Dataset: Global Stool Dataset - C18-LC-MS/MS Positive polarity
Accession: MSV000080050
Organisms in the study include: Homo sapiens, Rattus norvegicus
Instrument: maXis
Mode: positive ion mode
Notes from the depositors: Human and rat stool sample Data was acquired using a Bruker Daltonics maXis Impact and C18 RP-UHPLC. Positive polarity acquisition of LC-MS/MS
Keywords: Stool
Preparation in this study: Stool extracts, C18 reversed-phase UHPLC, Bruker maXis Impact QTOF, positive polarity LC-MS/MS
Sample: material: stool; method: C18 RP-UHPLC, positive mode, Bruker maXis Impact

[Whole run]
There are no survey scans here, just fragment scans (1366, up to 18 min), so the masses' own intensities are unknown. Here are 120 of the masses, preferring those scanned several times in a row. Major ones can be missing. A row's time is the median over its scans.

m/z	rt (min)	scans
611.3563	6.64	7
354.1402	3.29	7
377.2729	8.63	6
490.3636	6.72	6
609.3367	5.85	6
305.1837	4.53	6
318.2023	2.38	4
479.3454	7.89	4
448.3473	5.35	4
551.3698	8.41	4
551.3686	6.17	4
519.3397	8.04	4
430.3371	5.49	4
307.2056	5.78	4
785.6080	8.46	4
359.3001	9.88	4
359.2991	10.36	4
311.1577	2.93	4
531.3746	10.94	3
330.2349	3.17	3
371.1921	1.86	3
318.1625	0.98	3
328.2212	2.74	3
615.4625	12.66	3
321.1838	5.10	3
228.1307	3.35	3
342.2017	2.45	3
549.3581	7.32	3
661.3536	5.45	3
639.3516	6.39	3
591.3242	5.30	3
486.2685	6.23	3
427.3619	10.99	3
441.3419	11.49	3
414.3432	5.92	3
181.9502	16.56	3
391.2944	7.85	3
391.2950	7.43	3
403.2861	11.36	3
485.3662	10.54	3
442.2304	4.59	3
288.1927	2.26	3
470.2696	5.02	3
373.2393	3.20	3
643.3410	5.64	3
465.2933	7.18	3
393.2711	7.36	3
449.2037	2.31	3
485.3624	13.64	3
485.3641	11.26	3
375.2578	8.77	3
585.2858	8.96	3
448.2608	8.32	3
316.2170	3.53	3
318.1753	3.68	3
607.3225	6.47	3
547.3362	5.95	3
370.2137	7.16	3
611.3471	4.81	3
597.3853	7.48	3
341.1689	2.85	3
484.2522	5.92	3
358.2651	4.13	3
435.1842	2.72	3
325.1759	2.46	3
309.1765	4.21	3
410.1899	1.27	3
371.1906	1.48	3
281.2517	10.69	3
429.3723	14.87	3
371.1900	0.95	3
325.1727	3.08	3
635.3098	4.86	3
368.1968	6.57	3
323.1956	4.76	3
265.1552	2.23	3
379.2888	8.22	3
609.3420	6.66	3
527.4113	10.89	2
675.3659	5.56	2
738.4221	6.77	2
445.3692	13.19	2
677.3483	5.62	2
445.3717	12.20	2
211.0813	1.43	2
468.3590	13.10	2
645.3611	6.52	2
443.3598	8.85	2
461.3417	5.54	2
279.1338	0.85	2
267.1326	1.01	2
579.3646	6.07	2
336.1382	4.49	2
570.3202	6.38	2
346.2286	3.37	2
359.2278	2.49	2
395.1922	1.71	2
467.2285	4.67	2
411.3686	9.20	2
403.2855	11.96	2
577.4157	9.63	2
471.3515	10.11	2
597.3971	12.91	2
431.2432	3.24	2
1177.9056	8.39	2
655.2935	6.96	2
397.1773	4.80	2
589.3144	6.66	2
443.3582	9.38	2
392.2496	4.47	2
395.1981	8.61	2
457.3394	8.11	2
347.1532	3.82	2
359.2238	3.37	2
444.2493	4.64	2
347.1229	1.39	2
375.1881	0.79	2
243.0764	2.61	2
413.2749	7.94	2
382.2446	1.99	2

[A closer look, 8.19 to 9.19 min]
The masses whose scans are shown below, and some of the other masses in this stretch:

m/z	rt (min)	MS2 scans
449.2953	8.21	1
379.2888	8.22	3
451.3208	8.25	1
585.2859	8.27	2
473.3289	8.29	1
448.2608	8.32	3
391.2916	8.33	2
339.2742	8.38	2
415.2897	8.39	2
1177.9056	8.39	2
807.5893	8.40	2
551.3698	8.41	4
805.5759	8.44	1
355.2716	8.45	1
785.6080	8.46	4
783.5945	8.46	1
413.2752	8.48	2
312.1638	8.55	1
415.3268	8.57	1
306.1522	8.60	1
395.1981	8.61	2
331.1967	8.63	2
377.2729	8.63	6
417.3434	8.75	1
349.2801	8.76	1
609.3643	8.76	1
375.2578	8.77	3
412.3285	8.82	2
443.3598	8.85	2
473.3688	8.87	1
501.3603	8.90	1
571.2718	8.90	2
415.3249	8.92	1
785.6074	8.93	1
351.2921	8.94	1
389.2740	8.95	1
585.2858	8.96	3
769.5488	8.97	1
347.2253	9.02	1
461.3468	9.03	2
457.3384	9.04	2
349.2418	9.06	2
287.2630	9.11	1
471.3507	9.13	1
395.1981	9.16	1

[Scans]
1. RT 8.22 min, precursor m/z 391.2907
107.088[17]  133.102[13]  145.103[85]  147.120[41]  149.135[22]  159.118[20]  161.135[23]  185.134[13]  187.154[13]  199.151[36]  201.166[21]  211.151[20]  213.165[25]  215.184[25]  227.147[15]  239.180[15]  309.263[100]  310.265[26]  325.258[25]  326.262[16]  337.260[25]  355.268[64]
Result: Precursor loses 2 H2O to 355.268, 3 H2O to 337.260.

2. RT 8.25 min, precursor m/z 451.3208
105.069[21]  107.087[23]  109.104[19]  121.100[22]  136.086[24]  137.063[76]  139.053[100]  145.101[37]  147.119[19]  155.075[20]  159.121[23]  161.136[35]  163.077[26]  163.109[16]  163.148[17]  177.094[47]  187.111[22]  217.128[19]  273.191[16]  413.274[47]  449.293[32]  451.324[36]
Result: Assigned product ions: 187.111 C13H15O+, 163.148 C12H19+, 145.101 C11H13+, 139.053 C11H7+, 121.100 C9H13+, 105.069 C8H9+. Tentative composition C30H43O3+. Some main peaks are unassigned, so the spectrum may be mixed.

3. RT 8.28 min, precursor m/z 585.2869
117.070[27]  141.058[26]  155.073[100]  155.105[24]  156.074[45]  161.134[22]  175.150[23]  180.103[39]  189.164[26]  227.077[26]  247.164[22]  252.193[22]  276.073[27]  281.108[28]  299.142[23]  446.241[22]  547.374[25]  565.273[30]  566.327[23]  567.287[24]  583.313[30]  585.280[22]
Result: Small ions: 117.070 C9H9+.

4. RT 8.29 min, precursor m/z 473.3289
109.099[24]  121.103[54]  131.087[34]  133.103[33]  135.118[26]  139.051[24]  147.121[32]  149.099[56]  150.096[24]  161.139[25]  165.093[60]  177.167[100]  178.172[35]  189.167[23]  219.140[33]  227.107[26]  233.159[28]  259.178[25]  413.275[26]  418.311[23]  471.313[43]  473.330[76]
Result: Small ions: 161.139 C6H17N4O+.

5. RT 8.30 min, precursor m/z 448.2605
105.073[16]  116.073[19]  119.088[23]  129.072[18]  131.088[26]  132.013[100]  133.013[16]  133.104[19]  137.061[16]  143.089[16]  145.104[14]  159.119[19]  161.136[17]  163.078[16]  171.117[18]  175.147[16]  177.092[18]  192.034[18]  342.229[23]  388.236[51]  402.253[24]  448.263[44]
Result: Precursor loses CH2O2 to 402.253. Small ions: 171.117 C13H15+.

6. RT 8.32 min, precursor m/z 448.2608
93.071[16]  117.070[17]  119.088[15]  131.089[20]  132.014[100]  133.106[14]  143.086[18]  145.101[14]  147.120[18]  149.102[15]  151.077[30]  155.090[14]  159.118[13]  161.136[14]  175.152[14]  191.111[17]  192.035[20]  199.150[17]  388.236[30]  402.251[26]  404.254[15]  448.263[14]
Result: Small ions: 159.118 C12H15+, 145.101 C11H13+, 143.086 C11H11+, 117.070 C9H9+, 93.071 C7H9+.

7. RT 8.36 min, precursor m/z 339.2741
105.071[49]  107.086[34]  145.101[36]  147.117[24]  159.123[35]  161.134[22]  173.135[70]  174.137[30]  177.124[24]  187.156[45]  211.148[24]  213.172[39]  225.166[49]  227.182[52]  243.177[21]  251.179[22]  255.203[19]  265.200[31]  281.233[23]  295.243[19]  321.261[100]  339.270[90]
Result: Precursor loses H2O to 321.261. Small ions: 159.123 C6H15N4O+, 145.101 C11H13+, 107.086 C8H11+.

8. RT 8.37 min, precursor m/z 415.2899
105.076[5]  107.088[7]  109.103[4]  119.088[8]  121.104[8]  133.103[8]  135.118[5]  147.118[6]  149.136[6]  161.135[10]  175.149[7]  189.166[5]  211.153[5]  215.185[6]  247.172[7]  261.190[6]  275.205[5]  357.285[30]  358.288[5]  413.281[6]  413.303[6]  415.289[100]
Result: Unassigned.

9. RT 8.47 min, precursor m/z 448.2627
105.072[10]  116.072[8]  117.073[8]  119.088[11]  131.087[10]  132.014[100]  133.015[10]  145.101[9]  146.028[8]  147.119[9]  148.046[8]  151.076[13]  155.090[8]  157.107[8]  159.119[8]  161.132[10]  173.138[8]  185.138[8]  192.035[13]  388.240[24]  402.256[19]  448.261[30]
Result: Precursor loses CH2O2 to 402.256, C2H4O2 to 388.240. Small ions: 161.132 C12H17+, 145.101 C11H13+.

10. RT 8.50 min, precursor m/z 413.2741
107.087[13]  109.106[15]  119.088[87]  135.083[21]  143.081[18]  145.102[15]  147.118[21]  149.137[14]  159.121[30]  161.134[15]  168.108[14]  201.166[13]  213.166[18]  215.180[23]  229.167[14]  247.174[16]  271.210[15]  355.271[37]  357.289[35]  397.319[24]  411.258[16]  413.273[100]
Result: Small ions: 145.102 C11H13+.

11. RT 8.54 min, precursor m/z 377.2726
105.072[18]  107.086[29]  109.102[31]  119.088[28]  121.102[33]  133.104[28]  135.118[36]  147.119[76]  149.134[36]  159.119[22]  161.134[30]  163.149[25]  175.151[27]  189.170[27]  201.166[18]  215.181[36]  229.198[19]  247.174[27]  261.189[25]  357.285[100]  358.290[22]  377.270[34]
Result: Small ions: 121.102 C9H13+, 107.086 C8H11+.

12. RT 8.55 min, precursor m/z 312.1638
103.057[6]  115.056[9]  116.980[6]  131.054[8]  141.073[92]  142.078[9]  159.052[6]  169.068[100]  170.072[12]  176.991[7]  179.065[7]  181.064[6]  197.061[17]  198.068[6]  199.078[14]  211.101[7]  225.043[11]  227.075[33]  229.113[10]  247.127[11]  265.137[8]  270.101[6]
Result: Tentative composition C16H26NO3S+.

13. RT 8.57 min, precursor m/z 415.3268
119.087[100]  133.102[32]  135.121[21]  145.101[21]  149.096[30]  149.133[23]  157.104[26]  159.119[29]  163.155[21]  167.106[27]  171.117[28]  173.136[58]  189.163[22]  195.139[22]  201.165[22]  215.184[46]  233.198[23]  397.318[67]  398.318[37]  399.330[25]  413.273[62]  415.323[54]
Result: Precursor loses H2O to 397.318. Small ions: 171.117 C13H15+, 163.155 C6H19N4O+, 149.133 C11H17+, 145.101 C11H13+, 133.102 C10H13+.

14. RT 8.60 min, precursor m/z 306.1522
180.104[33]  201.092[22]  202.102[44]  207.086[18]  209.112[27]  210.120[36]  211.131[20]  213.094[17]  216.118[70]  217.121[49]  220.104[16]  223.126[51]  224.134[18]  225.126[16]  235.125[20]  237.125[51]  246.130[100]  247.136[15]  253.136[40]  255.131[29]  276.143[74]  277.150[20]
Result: Precursor loses CH2O to 276.143, C2H4O2 to 246.130. Candidate ion formulas, none certain: C17H24NO2S+, score 0.31.

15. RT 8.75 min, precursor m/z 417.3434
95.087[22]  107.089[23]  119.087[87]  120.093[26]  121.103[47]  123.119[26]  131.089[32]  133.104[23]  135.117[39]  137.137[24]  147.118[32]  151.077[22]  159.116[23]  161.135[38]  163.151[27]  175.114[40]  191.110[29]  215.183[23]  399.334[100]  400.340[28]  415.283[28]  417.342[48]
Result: Precursor loses H2O to 399.334. Tentative composition C26H45N2O2+. This scan alone may not settle the call. Some main peaks are unassigned, so the spectrum may be mixed.

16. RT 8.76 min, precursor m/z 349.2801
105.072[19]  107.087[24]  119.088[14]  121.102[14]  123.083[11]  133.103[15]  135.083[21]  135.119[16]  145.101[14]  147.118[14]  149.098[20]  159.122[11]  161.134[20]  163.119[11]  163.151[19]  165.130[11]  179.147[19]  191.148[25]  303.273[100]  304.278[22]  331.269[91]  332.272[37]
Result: Precursor loses H2O to 331.269, CH2O2 to 303.273. Small ions: 145.101 C11H13+.

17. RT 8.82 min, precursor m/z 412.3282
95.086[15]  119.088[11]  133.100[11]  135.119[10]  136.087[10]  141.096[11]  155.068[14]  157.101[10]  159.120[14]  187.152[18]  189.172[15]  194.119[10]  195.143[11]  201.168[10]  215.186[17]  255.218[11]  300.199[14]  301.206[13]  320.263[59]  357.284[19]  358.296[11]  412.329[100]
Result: Precursor loses 3 H2O to 358.296. Small ions: 157.101 C12H13+, 95.086 C7H11+.

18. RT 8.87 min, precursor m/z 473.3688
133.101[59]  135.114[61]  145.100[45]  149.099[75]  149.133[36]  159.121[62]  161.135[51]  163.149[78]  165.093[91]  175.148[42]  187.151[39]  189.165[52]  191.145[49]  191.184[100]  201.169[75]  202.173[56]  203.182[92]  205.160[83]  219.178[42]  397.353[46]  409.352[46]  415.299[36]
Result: Precursor loses CH2O2 + H2O to 409.352. Small ions: 163.149 C12H19+, 149.133 C11H17+, 133.101 C10H13+.

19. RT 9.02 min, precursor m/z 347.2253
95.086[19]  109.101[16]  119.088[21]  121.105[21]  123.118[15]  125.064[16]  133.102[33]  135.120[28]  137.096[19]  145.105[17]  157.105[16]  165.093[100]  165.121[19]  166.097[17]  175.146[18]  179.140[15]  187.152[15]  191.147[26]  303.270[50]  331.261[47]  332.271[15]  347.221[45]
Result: Small ions: 109.101 C8H13+, 95.086 C7H11+.

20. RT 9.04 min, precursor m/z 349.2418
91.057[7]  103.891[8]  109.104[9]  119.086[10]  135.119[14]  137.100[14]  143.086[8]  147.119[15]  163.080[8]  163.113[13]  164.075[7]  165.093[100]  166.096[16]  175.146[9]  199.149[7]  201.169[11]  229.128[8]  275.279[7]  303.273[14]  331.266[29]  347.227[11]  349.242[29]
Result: Small ions: 143.086 C11H11+, 119.086 C9H11+.

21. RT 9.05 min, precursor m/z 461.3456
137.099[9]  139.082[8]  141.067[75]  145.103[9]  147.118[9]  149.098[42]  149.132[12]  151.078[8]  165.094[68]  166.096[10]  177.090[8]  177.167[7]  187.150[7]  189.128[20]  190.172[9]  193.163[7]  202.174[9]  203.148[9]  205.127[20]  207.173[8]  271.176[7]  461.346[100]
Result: Tentative composition C24H46N4NaO3+. This ion alone may not settle the call.

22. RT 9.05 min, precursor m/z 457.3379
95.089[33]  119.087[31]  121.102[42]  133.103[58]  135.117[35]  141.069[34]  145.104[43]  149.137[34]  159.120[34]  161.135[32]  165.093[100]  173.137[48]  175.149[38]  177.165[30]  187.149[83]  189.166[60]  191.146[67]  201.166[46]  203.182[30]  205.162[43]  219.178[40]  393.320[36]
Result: Precursor loses CH2O2 + H2O to 393.320. Small ions: 141.069 C11H9+, 135.117 C10H15+, 121.102 C9H13+.

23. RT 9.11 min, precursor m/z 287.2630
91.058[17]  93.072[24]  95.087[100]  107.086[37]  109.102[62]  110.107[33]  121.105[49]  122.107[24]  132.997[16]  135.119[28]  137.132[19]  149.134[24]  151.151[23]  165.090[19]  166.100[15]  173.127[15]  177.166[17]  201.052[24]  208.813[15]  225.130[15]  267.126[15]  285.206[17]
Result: Unknown.

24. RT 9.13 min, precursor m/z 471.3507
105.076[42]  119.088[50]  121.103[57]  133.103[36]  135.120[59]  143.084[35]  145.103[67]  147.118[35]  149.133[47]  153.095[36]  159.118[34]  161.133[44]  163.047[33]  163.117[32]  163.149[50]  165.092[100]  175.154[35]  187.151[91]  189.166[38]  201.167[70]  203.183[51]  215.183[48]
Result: Small ions: 161.133 C12H17+, 149.133 C11H17+.

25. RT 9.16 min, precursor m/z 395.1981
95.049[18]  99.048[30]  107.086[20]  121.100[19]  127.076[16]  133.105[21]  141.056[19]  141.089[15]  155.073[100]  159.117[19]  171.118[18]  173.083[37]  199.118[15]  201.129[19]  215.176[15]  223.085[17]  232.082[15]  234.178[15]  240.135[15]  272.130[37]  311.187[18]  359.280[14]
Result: Tentative composition C23H27N2O4+. This scan alone may not settle the call.

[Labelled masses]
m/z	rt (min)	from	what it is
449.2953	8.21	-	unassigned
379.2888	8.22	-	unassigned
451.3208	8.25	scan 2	tentatively C30H43O3+ (the spectrum may be mixed)
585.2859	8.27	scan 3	unassigned
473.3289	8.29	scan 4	unassigned
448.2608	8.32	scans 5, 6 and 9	unassigned
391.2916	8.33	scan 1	unassigned
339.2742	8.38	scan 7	unassigned
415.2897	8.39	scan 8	unassigned
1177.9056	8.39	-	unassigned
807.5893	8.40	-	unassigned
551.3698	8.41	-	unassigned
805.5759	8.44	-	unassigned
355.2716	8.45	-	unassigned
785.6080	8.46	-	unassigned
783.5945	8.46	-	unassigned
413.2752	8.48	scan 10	unassigned
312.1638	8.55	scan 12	tentatively C16H26NO3S+
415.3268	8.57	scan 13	unassigned
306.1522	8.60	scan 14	unassigned
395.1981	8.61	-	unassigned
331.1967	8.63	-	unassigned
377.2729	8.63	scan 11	unassigned
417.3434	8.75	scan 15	tentatively C26H45N2O2+ (the spectrum may be mixed)
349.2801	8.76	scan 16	unassigned
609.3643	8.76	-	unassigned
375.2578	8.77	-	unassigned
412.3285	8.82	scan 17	unassigned
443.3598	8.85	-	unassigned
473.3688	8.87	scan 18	unassigned
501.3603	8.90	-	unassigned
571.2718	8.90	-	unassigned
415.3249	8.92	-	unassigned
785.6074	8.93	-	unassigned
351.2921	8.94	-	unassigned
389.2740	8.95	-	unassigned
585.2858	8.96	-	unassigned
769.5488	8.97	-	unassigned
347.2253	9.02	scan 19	unassigned
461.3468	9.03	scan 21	tentatively C24H46N4NaO3+
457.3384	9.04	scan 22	unassigned
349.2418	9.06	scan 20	unassigned
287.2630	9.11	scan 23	unassigned
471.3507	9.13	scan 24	unassigned
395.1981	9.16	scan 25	tentatively C23H27N2O4+